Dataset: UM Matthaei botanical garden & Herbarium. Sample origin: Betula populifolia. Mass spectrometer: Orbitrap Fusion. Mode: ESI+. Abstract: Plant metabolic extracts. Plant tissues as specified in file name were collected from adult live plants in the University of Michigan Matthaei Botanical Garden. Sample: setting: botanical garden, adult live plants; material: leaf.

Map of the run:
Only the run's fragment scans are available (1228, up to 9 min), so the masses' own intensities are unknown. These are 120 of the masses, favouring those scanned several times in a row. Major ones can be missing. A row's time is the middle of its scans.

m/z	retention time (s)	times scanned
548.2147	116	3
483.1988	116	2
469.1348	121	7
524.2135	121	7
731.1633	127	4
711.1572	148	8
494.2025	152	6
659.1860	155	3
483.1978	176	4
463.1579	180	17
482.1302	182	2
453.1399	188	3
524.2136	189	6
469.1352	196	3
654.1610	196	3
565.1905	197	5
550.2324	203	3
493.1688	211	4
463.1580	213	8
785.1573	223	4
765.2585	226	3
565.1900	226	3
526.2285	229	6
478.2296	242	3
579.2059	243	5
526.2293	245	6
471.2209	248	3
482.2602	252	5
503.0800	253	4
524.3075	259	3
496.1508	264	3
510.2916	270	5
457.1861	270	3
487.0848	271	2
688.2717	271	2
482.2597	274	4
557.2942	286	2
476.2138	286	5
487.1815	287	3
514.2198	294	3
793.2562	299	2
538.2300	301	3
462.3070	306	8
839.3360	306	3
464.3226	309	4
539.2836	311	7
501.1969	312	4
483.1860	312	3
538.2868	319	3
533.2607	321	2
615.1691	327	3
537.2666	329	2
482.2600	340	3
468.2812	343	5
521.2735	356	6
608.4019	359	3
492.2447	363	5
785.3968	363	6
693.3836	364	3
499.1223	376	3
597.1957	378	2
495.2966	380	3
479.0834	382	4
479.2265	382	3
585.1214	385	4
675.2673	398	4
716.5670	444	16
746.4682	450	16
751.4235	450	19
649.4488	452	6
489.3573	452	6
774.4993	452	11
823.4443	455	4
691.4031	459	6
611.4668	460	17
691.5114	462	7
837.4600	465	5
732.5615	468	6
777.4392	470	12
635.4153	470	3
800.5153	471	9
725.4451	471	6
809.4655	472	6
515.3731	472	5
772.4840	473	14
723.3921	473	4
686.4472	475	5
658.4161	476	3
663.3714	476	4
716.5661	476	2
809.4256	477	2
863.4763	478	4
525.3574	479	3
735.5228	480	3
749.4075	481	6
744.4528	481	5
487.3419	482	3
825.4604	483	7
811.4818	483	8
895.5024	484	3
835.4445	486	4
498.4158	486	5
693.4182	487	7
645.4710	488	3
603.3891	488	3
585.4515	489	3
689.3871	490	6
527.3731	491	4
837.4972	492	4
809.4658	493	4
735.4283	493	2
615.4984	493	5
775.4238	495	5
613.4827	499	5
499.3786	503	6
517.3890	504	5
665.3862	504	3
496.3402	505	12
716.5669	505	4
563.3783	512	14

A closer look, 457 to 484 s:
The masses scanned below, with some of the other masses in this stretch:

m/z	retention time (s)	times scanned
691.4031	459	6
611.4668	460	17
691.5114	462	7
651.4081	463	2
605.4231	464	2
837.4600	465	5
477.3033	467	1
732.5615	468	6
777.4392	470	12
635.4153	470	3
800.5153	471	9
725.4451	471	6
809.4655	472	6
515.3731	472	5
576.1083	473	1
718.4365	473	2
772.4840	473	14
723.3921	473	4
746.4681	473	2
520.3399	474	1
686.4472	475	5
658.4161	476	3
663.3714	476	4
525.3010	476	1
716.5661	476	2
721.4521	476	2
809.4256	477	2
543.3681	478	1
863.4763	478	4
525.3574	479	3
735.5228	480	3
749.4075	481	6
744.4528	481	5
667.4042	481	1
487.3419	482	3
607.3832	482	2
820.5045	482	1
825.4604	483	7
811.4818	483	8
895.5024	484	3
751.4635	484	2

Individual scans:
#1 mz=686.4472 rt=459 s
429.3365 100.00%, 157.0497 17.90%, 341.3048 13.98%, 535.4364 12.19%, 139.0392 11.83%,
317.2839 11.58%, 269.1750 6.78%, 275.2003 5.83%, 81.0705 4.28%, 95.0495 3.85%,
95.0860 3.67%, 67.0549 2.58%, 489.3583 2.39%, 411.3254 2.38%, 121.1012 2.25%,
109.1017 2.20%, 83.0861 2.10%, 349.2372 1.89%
C36H64NO11+; most likely C36H60O11 as [M+NH4]+. No structure assigned.
Peak formulas, by exact mass:
81.0705 C6H9+
139.0392 C7H7O3+
157.0497 C7H9O4+
269.1750 C15H25O4+
275.2003 C18H27O2+
317.2839 C22H37O+
341.3048 C21H41O3+
429.3365 C28H45O3+
535.4364 C33H59O5+ loss of C3H5NO6

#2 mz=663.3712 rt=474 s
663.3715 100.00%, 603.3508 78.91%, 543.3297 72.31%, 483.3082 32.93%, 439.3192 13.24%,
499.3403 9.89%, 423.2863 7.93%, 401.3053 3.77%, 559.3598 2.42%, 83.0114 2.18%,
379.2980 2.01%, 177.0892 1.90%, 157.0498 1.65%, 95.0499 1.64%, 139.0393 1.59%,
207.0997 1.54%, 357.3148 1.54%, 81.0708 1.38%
C34H56NaO11+; most likely C34H56O11 as [M+Na]+. No structure assigned.
Peak formulas, by exact mass:
423.2863 C26H40NaO3+
439.3192 C27H44NaO3+
483.3082 C28H44NaO5+ loss of C6H12O6
499.3403 C29H48NaO5+ loss of C5H8O6
543.3297 C30H48NaO7+ loss of C4H8O4
603.3508 C32H52NaO9+ loss of C2H4O2
663.3715 precursor

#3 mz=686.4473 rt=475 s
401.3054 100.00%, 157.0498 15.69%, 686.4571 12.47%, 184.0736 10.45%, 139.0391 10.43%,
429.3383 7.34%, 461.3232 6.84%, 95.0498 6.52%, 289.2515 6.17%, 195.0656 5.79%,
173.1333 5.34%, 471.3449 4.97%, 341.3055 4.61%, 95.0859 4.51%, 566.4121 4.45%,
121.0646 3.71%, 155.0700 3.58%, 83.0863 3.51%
Ion formula probably C36H64NO11+. This ion alone may not settle the call.
Peak formulas, by exact mass:
95.0498 C6H7O+
95.0859 C7H11+
139.0391 C7H7O3+
157.0498 C7H9O4+
173.1333 C13H17+
195.0656 C10H11O4+
341.3055 C21H41O3+
401.3054 C26H41O3+
429.3383 C28H45O3+
686.4571 precursor

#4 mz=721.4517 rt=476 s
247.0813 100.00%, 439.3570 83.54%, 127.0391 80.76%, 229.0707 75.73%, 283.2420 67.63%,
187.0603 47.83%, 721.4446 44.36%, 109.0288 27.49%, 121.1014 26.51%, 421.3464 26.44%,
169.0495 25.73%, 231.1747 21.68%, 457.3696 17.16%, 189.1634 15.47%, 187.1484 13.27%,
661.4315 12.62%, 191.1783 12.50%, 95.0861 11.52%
C40H65O11+; most likely C40H64O11 as [M+H]+. No structure assigned.
Peak formulas, by exact mass:
95.0861 C7H11+
109.0288 C6H5O2+
121.1014 C9H13+
127.0391 C6H7O3+
169.0495 C8H9O4+
187.0603 C8H11O5+
187.1484 C14H19+
189.1634 C14H21+
229.0707 C10H13O6+
231.1747 C16H23O+
247.0813 C10H15O7+
283.2420 C21H31+
421.3464 C30H45O+
439.3570 C30H47O2+
457.3696 C30H49O3+
661.4315 C38H61O9+ loss of C2H4O2

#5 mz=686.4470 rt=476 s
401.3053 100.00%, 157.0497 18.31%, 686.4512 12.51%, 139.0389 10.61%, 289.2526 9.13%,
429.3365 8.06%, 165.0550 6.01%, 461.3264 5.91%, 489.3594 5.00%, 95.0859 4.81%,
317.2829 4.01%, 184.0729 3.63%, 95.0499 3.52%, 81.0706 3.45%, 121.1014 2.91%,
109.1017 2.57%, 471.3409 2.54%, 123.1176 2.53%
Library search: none. Ranked ion formulas (unconfirmed): C36H64NO11+ 0.64. The first would be C36H60O11 as [M+NH4]+. Under C36H64NO11+: assigned product ions: 489.3594 C30H49O5+, 461.3264 C28H45O5+, 429.3365 C28H45O3+, 401.3053 C26H41O3+, 289.2526 C20H33O+, 165.0550 C9H9O3+, 157.0497 C7H9O4+, 139.0389 C7H7O3+, 95.0859 C7H11+.

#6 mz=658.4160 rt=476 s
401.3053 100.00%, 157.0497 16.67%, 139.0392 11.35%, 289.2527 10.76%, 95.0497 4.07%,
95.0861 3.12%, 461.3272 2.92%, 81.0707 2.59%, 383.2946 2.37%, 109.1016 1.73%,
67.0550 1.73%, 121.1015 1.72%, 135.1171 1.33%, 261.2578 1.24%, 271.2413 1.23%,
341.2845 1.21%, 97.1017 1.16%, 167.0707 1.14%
Appears at about the same time as scan 2, and the two masses fit one molecule, C34H56O11, as [M+Na]+ there and [M+NH4]+ here. That would make the ion C34H60NO11+.
Peak formulas, by exact mass:
95.0497 C6H7O+
139.0392 C7H7O3+
157.0497 C7H9O4+
289.2527 C20H33O+
401.3053 C26H41O3+

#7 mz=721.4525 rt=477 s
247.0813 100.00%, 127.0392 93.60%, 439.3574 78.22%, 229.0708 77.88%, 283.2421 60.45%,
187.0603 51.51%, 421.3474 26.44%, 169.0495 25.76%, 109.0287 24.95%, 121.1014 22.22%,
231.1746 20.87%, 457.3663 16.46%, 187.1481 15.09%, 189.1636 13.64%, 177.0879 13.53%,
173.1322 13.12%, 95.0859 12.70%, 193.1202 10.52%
C40H65O11+; most likely C40H64O11 as [M+H]+. No structure assigned.
Peak formulas, by exact mass:
95.0859 C7H11+
109.0287 C6H5O2+
121.1014 C9H13+
127.0392 C6H7O3+
169.0495 C8H9O4+
173.1322 C13H17+
187.0603 C8H11O5+
187.1481 C14H19+
189.1636 C14H21+
229.0708 C10H13O6+
231.1746 C16H23O+
247.0813 C10H15O7+
283.2421 C21H31+
421.3474 C30H45O+
439.3574 C30H47O2+
457.3663 C30H49O3+

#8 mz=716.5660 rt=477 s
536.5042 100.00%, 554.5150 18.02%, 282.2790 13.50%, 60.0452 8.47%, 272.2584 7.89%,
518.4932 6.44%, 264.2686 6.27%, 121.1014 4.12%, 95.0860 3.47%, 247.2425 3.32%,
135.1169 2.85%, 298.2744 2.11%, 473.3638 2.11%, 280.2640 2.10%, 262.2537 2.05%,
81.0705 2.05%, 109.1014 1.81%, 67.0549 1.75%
Ion formula C40H78NO9+; adduct and structure open.
Peak formulas, by exact mass:
60.0452 C2H6NO+
121.1014 C9H13+
264.2686 C18H34N+
272.2584 C16H34NO2+
282.2790 C18H36NO+
518.4932 C34H64NO2+ loss of C6H14O7
536.5042 C34H66NO3+ loss of C6H12O6
554.5150 C34H68NO4+ loss of C6H10O5

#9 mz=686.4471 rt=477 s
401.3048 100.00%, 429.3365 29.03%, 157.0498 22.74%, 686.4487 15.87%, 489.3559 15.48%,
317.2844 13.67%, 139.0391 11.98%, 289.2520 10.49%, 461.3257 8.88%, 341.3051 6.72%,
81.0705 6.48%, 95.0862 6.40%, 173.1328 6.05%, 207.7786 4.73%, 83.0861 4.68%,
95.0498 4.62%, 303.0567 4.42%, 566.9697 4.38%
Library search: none. No formula scored well. Fragments with one fitting formula: 173.1328 C13H17+, 95.0862 C7H11+, 81.0705 C6H9+.

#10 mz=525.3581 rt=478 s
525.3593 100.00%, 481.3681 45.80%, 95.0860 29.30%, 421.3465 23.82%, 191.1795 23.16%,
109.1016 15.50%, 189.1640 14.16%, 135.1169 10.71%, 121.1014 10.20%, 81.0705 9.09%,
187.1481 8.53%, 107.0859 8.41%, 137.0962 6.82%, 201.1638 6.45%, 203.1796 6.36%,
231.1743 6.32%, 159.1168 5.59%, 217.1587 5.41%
Ion formula probably C33H49O5+.
Peak formulas, by exact mass:
81.0705 C6H9+
95.0860 C7H11+
107.0859 C8H11+
109.1016 C8H13+
121.1014 C9H13+
135.1169 C10H15+
137.0962 C9H13O+
159.1168 C12H15+
187.1481 C14H19+
189.1640 C14H21+
191.1795 C14H23+
201.1638 C15H21+
203.1796 C15H23+
217.1587 C15H21O+
231.1743 C16H23O+
421.3465 C30H45O+ loss of C3H4O4
481.3681 C32H49O3+ loss of CO2
525.3593 precursor

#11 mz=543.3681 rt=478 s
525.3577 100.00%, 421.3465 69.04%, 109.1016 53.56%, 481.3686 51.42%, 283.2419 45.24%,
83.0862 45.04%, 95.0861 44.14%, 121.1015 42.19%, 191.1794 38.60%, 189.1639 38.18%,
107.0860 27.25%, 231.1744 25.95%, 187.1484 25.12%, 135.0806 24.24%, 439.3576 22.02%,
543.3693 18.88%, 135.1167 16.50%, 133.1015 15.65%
Ion formula probably C33H51O6+.
Peak formulas, by exact mass:
83.0862 C6H11+
95.0861 C7H11+
107.0860 C8H11+
109.1016 C8H13+
121.1015 C9H13+
133.1015 C10H13+
135.0806 C9H11O+
135.1167 C10H15+
187.1484 C14H19+
189.1639 C14H21+
191.1794 C14H23+
231.1744 C16H23O+
283.2419 C21H31+
421.3465 C30H45O+ loss of C3H6O5
439.3576 C30H47O2+ loss of C3H4O4
481.3686 C32H49O3+ loss of CH2O3
525.3577 C33H49O5+ loss of H2O
543.3693 precursor

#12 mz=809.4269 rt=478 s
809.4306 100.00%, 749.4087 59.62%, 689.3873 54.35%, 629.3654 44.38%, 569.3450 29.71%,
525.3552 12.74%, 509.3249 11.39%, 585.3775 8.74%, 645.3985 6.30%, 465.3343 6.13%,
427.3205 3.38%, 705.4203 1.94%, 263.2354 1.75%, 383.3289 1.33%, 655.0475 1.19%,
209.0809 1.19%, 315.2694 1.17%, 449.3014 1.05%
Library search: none. No formula scored well. Precursor loses C2H4O2 to 749.4087, C6H12O6 to 629.3654.

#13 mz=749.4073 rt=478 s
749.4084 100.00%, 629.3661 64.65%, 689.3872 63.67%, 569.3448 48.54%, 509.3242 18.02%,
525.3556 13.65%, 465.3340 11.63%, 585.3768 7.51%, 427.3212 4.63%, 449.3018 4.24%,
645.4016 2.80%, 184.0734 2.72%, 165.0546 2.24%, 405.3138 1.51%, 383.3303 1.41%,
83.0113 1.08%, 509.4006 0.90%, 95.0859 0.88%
C38H62NaO13+; most likely C38H62O13 as [M+Na]+. No structure assigned.
Peak formulas, by exact mass:
449.3018 C28H42NaO3+
465.3340 C29H46NaO3+
509.3242 C30H46NaO5+
525.3556 C31H50NaO5+
569.3448 C32H50NaO7+ loss of C6H12O6
585.3768 C33H54NaO7+ loss of C5H8O6
629.3661 C34H54NaO9+ loss of C4H8O4
689.3872 C36H58NaO11+ loss of C2H4O2
749.4084 precursor

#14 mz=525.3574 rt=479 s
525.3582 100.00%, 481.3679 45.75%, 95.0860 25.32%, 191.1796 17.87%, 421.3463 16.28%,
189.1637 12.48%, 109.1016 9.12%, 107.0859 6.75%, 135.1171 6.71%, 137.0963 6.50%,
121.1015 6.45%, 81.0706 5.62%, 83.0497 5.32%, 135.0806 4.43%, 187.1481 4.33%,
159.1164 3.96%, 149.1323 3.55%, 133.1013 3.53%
Ion formula probably C33H49O5+.
Peak formulas, by exact mass:
81.0706 C6H9+
83.0497 C5H7O+
95.0860 C7H11+
107.0859 C8H11+
109.1016 C8H13+
121.1015 C9H13+
133.1013 C10H13+
135.0806 C9H11O+
135.1171 C10H15+
137.0963 C9H13O+
149.1323 C11H17+
159.1164 C12H15+
187.1481 C14H19+
189.1637 C14H21+
191.1796 C14H23+
421.3463 C30H45O+ loss of C3H4O4
481.3679 C32H49O3+ loss of CO2
525.3582 precursor

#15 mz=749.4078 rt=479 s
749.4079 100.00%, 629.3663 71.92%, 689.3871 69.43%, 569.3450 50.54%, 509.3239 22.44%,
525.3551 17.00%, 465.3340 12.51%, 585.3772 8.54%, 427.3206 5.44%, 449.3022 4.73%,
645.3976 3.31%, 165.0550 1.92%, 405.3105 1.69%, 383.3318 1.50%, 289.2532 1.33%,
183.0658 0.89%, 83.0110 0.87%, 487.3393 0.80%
C38H62NaO13+; most likely C38H62O13 as [M+Na]+. No structure assigned.
Peak formulas, by exact mass:
449.3022 C28H42NaO3+
465.3340 C29H46NaO3+
509.3239 C30H46NaO5+
525.3551 C31H50NaO5+
569.3450 C32H50NaO7+ loss of C6H12O6
629.3663 C34H54NaO9+ loss of C4H8O4
645.3976 C35H58NaO9+ loss of C3H4O4
689.3871 C36H58NaO11+ loss of C2H4O2
749.4079 precursor

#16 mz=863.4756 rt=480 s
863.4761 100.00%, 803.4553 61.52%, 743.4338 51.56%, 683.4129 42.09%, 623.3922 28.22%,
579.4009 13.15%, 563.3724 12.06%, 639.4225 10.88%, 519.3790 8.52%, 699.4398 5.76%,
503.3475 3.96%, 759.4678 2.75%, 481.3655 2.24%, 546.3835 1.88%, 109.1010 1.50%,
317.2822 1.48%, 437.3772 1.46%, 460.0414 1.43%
C44H72NaO15+; most likely C44H72O15 as [M+Na]+. No structure assigned.
Peak formulas, by exact mass:
563.3724 C34H52NaO5+
579.4009 C35H56NaO5+
623.3922 C36H56NaO7+
639.4225 C37H60NaO7+
683.4129 C38H60NaO9+ loss of C6H12O6
743.4338 C40H64NaO11+ loss of C4H8O4
803.4553 C42H68NaO13+ loss of C2H4O2
863.4761 precursor

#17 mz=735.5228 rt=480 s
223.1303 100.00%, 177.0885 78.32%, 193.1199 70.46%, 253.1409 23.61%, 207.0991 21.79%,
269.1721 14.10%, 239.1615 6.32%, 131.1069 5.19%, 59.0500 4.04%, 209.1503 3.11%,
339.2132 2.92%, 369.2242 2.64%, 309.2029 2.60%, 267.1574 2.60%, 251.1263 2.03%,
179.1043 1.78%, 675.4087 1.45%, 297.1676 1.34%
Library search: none. Ranked ion formulas (unconfirmed): C37H76NaO12+ 0.24. Fragments with one fitting formula: 131.1069 C7H15O2+.

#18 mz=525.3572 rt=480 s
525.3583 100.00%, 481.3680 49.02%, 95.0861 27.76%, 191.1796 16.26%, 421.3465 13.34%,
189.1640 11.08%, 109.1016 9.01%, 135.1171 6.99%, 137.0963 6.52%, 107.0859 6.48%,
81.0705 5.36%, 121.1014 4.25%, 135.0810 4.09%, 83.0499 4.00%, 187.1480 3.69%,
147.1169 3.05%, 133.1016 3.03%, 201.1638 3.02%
Ion formula probably C33H49O5+.
Peak formulas, by exact mass:
81.0705 C6H9+
83.0499 C5H7O+
95.0861 C7H11+
107.0859 C8H11+
109.1016 C8H13+
121.1014 C9H13+
133.1016 C10H13+
135.0810 C9H11O+
135.1171 C10H15+
137.0963 C9H13O+
147.1169 C11H15+
187.1480 C14H19+
189.1640 C14H21+
191.1796 C14H23+
201.1638 C15H21+
421.3465 C30H45O+ loss of C3H4O4
481.3680 C32H49O3+ loss of CO2
525.3583 precursor

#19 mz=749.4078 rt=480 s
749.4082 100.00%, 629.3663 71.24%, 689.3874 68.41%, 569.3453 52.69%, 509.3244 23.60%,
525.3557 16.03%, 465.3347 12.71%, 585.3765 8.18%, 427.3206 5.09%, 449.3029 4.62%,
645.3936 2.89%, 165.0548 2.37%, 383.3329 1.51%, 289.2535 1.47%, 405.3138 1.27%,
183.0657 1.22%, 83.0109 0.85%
C38H62NaO13+; most likely C38H62O13 as [M+Na]+. No structure assigned.
Peak formulas, by exact mass:
449.3029 C28H42NaO3+
465.3347 C29H46NaO3+
509.3244 C30H46NaO5+
525.3557 C31H50NaO5+
569.3453 C32H50NaO7+ loss of C6H12O6
585.3765 C33H54NaO7+ loss of C5H8O6
629.3663 C34H54NaO9+ loss of C4H8O4
689.3874 C36H58NaO11+ loss of C2H4O2
749.4082 precursor

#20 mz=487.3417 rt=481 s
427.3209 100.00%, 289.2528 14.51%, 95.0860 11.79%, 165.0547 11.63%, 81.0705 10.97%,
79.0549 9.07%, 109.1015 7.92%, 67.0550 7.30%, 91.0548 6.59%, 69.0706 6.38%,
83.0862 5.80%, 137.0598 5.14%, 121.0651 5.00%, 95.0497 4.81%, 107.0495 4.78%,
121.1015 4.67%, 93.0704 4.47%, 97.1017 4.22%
Ion formula C30H47O5+; adduct and structure open.
Peak formulas, by exact mass:
67.0550 C5H7+
69.0706 C5H9+
79.0549 C6H7+
81.0705 C6H9+
83.0862 C6H11+
91.0548 C7H7+
93.0704 C7H9+
95.0497 C6H7O+
95.0860 C7H11+
97.1017 C7H13+
107.0495 C7H7O+
109.1015 C8H13+
121.0651 C8H9O+
121.1015 C9H13+
137.0598 C8H9O2+
165.0547 C9H9O3+
289.2528 C20H33O+ loss of C10H14O4
427.3209 C28H43O3+ loss of C2H4O2

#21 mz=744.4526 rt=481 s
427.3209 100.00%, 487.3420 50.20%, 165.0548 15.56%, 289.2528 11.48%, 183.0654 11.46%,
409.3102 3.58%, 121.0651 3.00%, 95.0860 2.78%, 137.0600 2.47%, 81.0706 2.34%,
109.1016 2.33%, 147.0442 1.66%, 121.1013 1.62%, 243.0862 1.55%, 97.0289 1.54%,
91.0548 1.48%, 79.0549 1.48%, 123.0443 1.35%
Appears at about the same time as scan 13, and the two masses fit one molecule, C38H62O13, as [M+Na]+ there and [M+NH4]+ here. So this ion is probably C38H66NO13+.
Peak formulas, by exact mass:
165.0548 C9H9O3+
183.0654 C9H11O4+
289.2528 C20H33O+
427.3209 C28H43O3+
487.3420 C30H47O5+

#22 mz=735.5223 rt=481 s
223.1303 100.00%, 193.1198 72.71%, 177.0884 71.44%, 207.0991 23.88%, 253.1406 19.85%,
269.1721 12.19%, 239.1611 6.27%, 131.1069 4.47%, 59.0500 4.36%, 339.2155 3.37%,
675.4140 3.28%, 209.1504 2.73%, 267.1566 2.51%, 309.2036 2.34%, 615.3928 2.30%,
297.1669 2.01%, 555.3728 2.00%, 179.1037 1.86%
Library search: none. Ranked ion formulas (unconfirmed): C37H76NaO12+ 0.16.

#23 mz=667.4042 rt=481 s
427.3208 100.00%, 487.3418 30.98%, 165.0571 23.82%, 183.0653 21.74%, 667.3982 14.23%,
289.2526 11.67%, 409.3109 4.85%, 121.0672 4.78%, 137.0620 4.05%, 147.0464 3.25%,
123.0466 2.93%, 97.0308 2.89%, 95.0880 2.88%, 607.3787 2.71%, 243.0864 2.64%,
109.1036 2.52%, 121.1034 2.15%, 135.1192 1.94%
Ion formula C36H59O11+; adduct and structure open.
Peak formulas, by exact mass:
183.0653 C9H11O4+
289.2526 C20H33O+
409.3109 C28H41O2+
427.3208 C28H43O3+
487.3418 C30H47O5+ loss of C6H12O6

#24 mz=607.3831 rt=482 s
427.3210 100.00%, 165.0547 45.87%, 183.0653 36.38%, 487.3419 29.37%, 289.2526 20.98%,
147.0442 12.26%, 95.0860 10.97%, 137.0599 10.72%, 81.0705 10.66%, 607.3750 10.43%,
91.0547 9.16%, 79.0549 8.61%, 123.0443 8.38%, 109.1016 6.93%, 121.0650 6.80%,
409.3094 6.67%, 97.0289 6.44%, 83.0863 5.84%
Ion formula C34H55O9+; adduct and structure open.
Peak formulas, by exact mass:
79.0549 C6H7+
81.0705 C6H9+
83.0863 C6H11+
91.0547 C7H7+
95.0860 C7H11+
97.0289 C5H5O2+
109.1016 C8H13+
121.0650 C8H9O+
123.0443 C7H7O2+
137.0599 C8H9O2+
147.0442 C9H7O2+
165.0547 C9H9O3+
183.0653 C9H11O4+
289.2526 C20H33O+
409.3094 C28H41O2+ loss of C6H14O7
427.3210 C28H43O3+ loss of C6H12O6
487.3419 C30H47O5+ loss of C4H8O4

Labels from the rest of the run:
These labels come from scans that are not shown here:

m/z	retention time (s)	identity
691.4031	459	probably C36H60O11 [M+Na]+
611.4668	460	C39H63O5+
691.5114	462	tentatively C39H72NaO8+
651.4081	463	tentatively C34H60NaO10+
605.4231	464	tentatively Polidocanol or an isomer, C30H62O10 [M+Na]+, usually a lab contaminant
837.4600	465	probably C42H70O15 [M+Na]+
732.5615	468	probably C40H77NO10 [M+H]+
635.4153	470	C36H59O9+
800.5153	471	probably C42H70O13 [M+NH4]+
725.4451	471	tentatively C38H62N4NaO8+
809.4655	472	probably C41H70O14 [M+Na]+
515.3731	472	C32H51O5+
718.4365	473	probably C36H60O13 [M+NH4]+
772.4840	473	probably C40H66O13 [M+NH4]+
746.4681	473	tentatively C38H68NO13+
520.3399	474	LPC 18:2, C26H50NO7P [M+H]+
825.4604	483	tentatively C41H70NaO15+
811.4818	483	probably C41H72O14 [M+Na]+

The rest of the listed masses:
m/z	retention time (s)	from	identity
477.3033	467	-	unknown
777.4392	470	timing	probably [M+Na]+ of the molecule that gives 772.4840 (C40H66O13)
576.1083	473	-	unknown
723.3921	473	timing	probably [M+Na]+ of the molecule that gives 718.4365 (C36H60O13)
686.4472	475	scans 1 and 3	probably C36H60O11 [M+NH4]+
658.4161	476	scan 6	probably C34H56O11 [M+NH4]+
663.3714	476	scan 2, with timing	probably [M+Na]+ of the molecule that gives 658.4161 (C34H56O11)
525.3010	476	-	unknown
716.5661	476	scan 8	C40H78NO9+
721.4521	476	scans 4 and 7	probably C40H64O11 [M+H]+
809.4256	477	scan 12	unknown
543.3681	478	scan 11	tentatively C33H51O6+
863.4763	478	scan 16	probably C44H72O15 [M+Na]+
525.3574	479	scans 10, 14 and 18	tentatively C33H49O5+
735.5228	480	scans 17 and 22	unknown
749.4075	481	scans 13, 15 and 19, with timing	probably [M+Na]+ of the molecule that gives 744.4528 (C38H62O13)
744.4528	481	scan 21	probably C38H62O13 [M+NH4]+
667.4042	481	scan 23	C36H59O11+
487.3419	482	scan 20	C30H47O5+
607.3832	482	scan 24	C34H55O9+
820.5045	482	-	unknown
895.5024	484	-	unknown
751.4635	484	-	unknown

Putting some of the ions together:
- At 473 s, 2 masses probably come from one molecule, C36H60O13: 718.4365 [M+NH4]+ and 723.3921 [M+Na]+.
- At 473 s, 2 masses probably come from one molecule, C40H66O13: 772.4840 [M+NH4]+ and 777.4392 [M+Na]+.
- At 476 s, 2 masses probably come from one molecule, C34H56O11: 658.4161 [M+NH4]+ and 663.3714 [M+Na]+.
- At 481 s, 2 masses probably come from one molecule, C38H62O13: 744.4528 [M+NH4]+ and 749.4075 [M+Na]+.